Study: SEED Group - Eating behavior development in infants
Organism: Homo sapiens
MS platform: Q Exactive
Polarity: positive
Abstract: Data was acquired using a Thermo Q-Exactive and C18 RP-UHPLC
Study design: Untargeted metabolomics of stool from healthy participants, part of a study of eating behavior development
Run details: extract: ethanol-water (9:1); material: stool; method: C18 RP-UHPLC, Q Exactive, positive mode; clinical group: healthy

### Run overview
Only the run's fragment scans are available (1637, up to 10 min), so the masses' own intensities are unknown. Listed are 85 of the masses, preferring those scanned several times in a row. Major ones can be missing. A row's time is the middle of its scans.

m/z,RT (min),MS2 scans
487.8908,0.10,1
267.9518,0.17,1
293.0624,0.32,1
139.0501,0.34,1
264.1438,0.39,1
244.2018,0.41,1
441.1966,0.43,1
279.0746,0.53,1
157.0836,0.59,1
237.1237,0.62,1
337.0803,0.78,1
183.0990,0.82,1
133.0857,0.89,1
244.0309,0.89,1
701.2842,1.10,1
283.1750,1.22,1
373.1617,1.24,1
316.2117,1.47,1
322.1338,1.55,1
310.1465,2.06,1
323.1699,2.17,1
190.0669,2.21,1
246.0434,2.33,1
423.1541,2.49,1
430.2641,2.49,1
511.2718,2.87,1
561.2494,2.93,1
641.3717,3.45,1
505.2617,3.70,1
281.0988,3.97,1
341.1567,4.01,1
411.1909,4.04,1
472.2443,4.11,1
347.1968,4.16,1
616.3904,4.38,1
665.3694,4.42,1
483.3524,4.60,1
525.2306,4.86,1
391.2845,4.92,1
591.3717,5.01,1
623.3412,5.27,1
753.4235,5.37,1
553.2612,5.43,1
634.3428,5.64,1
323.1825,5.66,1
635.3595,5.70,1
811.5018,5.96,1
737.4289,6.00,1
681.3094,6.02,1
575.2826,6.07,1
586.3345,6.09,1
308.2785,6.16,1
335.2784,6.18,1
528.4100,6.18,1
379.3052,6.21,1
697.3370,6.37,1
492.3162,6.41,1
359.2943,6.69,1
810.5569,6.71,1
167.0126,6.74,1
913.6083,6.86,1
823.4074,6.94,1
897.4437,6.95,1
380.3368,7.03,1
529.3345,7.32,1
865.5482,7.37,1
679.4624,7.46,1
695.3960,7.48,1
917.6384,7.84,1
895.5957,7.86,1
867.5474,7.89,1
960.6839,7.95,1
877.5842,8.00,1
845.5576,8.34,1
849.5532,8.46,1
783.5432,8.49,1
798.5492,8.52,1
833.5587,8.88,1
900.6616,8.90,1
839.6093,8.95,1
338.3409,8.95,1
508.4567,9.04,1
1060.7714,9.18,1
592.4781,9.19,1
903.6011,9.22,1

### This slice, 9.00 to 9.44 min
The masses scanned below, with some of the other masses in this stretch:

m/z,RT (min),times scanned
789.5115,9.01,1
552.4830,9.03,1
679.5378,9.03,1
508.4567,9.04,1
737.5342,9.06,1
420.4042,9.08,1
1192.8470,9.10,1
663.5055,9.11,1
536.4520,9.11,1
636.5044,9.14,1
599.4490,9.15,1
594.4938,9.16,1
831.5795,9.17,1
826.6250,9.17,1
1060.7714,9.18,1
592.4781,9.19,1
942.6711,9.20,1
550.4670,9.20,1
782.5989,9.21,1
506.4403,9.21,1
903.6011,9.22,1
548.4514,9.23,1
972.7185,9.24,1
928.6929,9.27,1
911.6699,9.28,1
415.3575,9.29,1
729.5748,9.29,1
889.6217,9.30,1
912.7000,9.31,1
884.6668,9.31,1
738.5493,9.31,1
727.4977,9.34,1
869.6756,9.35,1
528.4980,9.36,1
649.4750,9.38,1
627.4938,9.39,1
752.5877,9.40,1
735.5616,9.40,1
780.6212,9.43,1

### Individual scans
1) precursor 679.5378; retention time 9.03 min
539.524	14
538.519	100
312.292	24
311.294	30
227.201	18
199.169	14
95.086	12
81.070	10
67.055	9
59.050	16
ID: C36H76N2O7P+; most likely C36H75N2O7P as [M+H]+. No structure assigned. (p = 0.93).
Peak formulas, by exact mass: 59.050 C3H7O+ | 67.055 C5H7+ | 81.070 C6H9+ | 95.086 C7H11+ | 199.169 C12H23O2+ | 227.201 C14H27O2+ | 311.294 C20H39O2+ | 538.519 C34H68NO3+

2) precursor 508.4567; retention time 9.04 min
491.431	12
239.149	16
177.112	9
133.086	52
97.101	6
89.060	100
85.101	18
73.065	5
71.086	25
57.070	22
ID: C28H62NO6+; most likely C28H58O6 as [M+NH4]+. No structure assigned. (p = 0.93). Likely class: Organooxygen compounds.
Peak formulas, by exact mass: 57.070 C4H9+ | 71.086 C5H11+ | 73.065 C4H9O+ | 85.101 C6H13+ | 97.101 C7H13+ | 239.149 C10H23O6+ | 491.431 C28H59O6+ (NH3 lost)
Chance of each structure for C28H58O6 [M+NH4]+: 2-[2-[2-[2-(2-octadecoxyethoxy)ethoxy]ethoxy]ethoxy]ethanol, CCCCCCCCCCCCCCCCCCOCCOCCOCCOCCOCCO (0.49) | not listed (0.51)

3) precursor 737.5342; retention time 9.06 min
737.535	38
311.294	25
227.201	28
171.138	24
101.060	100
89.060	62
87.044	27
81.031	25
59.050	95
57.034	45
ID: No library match. No confident formula. Fragments with one fitting formula: 171.138 C10H19O2+, 101.060 C5H9O2+, 89.060 C4H9O2+, 87.044 C4H7O2+, 59.050 C3H7O+, 57.034 C3H5O+.

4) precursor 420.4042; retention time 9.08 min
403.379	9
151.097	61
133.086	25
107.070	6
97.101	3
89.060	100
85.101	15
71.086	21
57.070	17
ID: C24H54NO4+; most likely C24H50O4 as [M+NH4]+. No structure assigned. (p = 0.99). Likely class: Organooxygen compounds.
Peak formulas, by exact mass: 57.070 C4H9+ | 71.086 C5H11+ | 85.101 C6H13+ | 107.070 C4H11O3+ | 151.097 C6H15O4+ | 403.379 C24H51O4+ (NH3 lost)
Chance of each structure for C24H50O4 [M+NH4]+: 2-[2-(2-octadecoxyethoxy)ethoxy]ethanol, CCCCCCCCCCCCCCCCCCOCCOCCOCCO (0.46) | CC(C)CCCCCCCCCCCCCCCOCCOCCOCCO (in silico) (0.06) | not listed (0.48)

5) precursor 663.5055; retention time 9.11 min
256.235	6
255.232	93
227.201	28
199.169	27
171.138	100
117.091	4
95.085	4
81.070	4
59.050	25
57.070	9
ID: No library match. Candidate ion formulas, none certain: C36H71O10+ 0.44; C35H72N2O7P+ 0.16. Fragments with one fitting formula: 171.138 C10H19O2+, 59.050 C3H7O+, 57.070 C4H9+.

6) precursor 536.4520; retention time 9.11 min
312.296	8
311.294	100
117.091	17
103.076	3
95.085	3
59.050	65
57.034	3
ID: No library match. Candidate ion formulas, none certain: C29H62NO7+ 0.21. Fragments with one fitting formula: 117.091 C6H13O2+, 59.050 C3H7O+.

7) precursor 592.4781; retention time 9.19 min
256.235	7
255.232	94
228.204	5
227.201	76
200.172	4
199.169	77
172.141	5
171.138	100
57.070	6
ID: C32H66NO8+; most likely C32H62O8 as [M+NH4]+. No structure assigned. (p = 0.95). Likely class: Glycerolipids.
Peak formulas, by exact mass: 57.070 C4H9+ | 171.138 C10H19O2+ | 199.169 C12H23O2+ | 227.201 C14H27O2+ | 255.232 C16H31O2+
Chance of each structure for C32H62O8 [M+NH4]+: CCCCCCCCCCCCCC(=O)OCCOCCOCCOCCOCCOC(=O)CCCCCCC (in silico) (0.20) | CCCCCCCCCCCC(=O)OCCOCCOCCOCCOCCOC(=O)CCCCCCCCC (0.04) | not listed (0.76)

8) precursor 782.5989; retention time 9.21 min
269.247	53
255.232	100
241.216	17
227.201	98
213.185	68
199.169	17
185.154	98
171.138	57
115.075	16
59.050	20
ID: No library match. No confident formula. Fragments with one fitting formula: 171.138 C10H19O2+, 115.075 C6H11O2+, 59.050 C3H7O+.

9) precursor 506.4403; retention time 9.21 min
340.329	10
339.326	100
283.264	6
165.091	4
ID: C28H60NO6+; most likely C28H56O6 as [M+NH4]+. No structure assigned. Much of the strong signal is not assigned to this ion.

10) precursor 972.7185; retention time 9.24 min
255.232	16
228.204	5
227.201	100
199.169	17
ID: C50H102NO16+; most likely C50H98O16 as [M+NH4]+. No structure assigned. (p = 0.94). Likely class: Glycerolipids.
Peak formulas, by exact mass: 199.169 C12H23O2+ | 227.201 C14H27O2+ | 255.232 C16H31O2+

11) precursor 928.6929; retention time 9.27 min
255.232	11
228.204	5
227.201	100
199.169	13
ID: Tentatively CCCCCCCCCCCC(=O)OCCOCCOCCOCCOCCOCCOCCOCCOCCOCCOCCOCCOC(=O)CCCCCCCCCCC or a related isomer (C48H94O15, [M+NH4]+). (p = 0.54). Likely class: Glycerolipids.
Peak formulas, by exact mass: 199.169 C12H23O2+ | 227.201 C14H27O2+ | 255.232 C16H31O2+

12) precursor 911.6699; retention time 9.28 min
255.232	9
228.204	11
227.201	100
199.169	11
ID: Elutes with scan 11, and together they fit one molecule, C48H94O15, as [M+NH4]+ there and [M+H]+ here. The ion is then C48H95O15+.
Peak formulas, by exact mass: 199.169 C12H23O2+ | 227.201 C14H27O2+ | 255.232 C16H31O2+

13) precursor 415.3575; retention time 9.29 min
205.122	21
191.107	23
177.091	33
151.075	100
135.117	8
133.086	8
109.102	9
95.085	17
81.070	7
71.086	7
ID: Ion formula C28H47O2+; adduct and structure open. (p = 0.99).
Peak formulas, by exact mass: 71.086 C5H11+ | 81.070 C6H9+ | 95.085 C7H11+ | 109.102 C8H13+ | 135.117 C10H15+ | 151.075 C9H11O2+ | 177.091 C11H13O2+ | 191.107 C12H15O2+ | 205.122 C13H17O2+
Chance of each structure for C28H46O2 [M+H]+: CC(C)=CCCC(C)CCCC(C)CCCC1(C)CCc2cc(O)c(C)c(C)c2O1 (0.14) | CC(C)=CCCC(C)CCCC(C)CCCC1(C)CCc2c(C)c(O)cc(C)c2O1 (0.07) | not listed (0.79)

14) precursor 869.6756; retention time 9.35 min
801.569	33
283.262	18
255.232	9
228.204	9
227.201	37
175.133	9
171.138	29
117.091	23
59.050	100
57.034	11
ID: Tentative composition C46H94NO13+. What was isolated is the M+1 isotope of that ion. (p = 0.64)

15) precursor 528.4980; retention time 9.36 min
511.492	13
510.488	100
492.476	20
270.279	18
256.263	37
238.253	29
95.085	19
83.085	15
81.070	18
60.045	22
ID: C32H66NO4+; most likely C32H65NO4 as [M+H]+. No structure assigned. (p = 0.99). Likely class: Sphingolipids.
Peak formulas, by exact mass: 60.045 C2H6NO+ | 81.070 C6H9+ | 83.085 C6H11+ | 95.085 C7H11+ | 238.253 C16H32N+ | 256.263 C16H34NO+ | 270.279 C17H36NO+ | 492.476 C32H62NO2+ (2 H2O lost) | 510.488 C32H64NO3+ (H2O lost)

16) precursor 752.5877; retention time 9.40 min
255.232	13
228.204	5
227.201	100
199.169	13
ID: Tentatively CCCCCCCCCCCC(=O)OCCOCCOCCOCCOCCOCCOCCOCCOC(=O)CCCCCCCCCCC or a related isomer (C40H78O11, [M+NH4]+). (p = 0.52).
Peak formulas, by exact mass: 199.169 C12H23O2+ | 227.201 C14H27O2+ | 255.232 C16H31O2+

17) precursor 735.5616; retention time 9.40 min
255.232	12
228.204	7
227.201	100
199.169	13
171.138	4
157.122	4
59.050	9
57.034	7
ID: Comes out with scan 16, and together they fit one molecule, C40H78O11, as [M+NH4]+ there and [M+H]+ here. The ion is then C40H79O11+.
Peak formulas, by exact mass: 57.034 C3H5O+ | 59.050 C3H7O+ | 157.122 C9H17O2+ | 199.169 C12H23O2+ | 227.201 C14H27O2+ | 255.232 C16H31O2+

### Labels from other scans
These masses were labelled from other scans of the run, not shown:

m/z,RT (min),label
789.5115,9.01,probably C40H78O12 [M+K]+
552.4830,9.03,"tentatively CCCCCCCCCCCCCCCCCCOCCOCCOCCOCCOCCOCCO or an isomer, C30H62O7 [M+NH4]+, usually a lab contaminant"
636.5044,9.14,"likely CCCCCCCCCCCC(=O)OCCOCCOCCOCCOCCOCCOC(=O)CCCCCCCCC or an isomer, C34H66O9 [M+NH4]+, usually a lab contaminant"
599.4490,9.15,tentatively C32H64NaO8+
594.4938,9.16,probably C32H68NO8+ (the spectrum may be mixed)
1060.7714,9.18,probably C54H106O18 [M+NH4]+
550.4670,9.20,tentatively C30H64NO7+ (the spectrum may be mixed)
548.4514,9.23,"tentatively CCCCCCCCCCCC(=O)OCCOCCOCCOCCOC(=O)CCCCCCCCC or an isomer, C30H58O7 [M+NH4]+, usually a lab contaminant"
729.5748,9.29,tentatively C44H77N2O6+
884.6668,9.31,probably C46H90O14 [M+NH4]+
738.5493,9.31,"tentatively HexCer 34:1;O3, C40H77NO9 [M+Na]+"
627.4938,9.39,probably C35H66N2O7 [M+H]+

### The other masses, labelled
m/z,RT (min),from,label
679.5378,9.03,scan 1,probably C36H75N2O7P [M+H]+
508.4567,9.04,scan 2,"probably C28H58O6 [M+NH4]+, in a PEG-type series, so probably a contaminant"
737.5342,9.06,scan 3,not assigned
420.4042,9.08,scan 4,"probably C24H50O4 [M+NH4]+, in a PEG-type series, so probably a contaminant"
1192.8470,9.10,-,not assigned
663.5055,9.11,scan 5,not assigned
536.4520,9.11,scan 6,not assigned
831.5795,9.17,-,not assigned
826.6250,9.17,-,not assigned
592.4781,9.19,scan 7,probably C32H62O8 [M+NH4]+
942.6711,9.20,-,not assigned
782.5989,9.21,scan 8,not assigned
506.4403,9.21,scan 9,probably C28H56O6 [M+NH4]+ (the spectrum may be mixed)
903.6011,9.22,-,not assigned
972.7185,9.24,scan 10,probably C50H98O16 [M+NH4]+
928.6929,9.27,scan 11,"tentatively CCCCCCCCCCCC(=O)OCCOCCOCCOCCOCCOCCOCCOCCOCCOCCOCCOCCOC(=O)CCCCCCCCCCC or an isomer, C48H94O15 [M+NH4]+, usually a lab contaminant"
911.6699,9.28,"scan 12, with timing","probably [M+H]+ of the molecule that gives 928.6929 (C48H94O15), usually a lab contaminant"
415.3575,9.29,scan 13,C28H47O2+
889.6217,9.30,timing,probably [M+Na]+ of the molecule that gives 884.6668 (C46H90O14)
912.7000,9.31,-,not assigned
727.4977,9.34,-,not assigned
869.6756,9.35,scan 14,perhaps an isotope peak of C46H94NO13+
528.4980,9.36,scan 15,probably C32H65NO4 [M+H]+
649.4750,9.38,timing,probably [M+Na]+ of the molecule that gives 627.4938 (C35H66N2O7)
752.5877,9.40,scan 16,"tentatively CCCCCCCCCCCC(=O)OCCOCCOCCOCCOCCOCCOCCOCCOC(=O)CCCCCCCCCCC or an isomer, C40H78O11 [M+NH4]+, usually a lab contaminant"
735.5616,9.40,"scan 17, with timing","probably [M+H]+ of the molecule that gives 752.5877 (C40H78O11), usually a lab contaminant"
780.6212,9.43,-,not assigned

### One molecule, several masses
- At 9.27 min, 2 masses probably come from one molecule, tentatively CCCCCCCCCCCC(=O)OCCOCCOCCOCCOCCOCCOCCOCCOCCOCCOCCOCCOC(=O)CCCCCCCCCCC or an isomer (C48H94O15), usually a lab contaminant: 928.6929 [M+NH4]+ and 911.6699 [M+H]+.
- At 9.31 min, 2 masses probably come from one molecule, C46H90O14: 884.6668 [M+NH4]+ and 889.6217 [M+Na]+.
- At 9.39 min, 2 masses probably come from one molecule, C35H66N2O7: 627.4938 [M+H]+ and 649.4750 [M+Na]+.
- At 9.40 min, 2 masses probably come from one molecule, tentatively CCCCCCCCCCCC(=O)OCCOCCOCCOCCOCCOCCOCCOCCOC(=O)CCCCCCCCCCC or an isomer (C40H78O11), usually a lab contaminant: 752.5877 [M+NH4]+ and 735.5616 [M+H]+.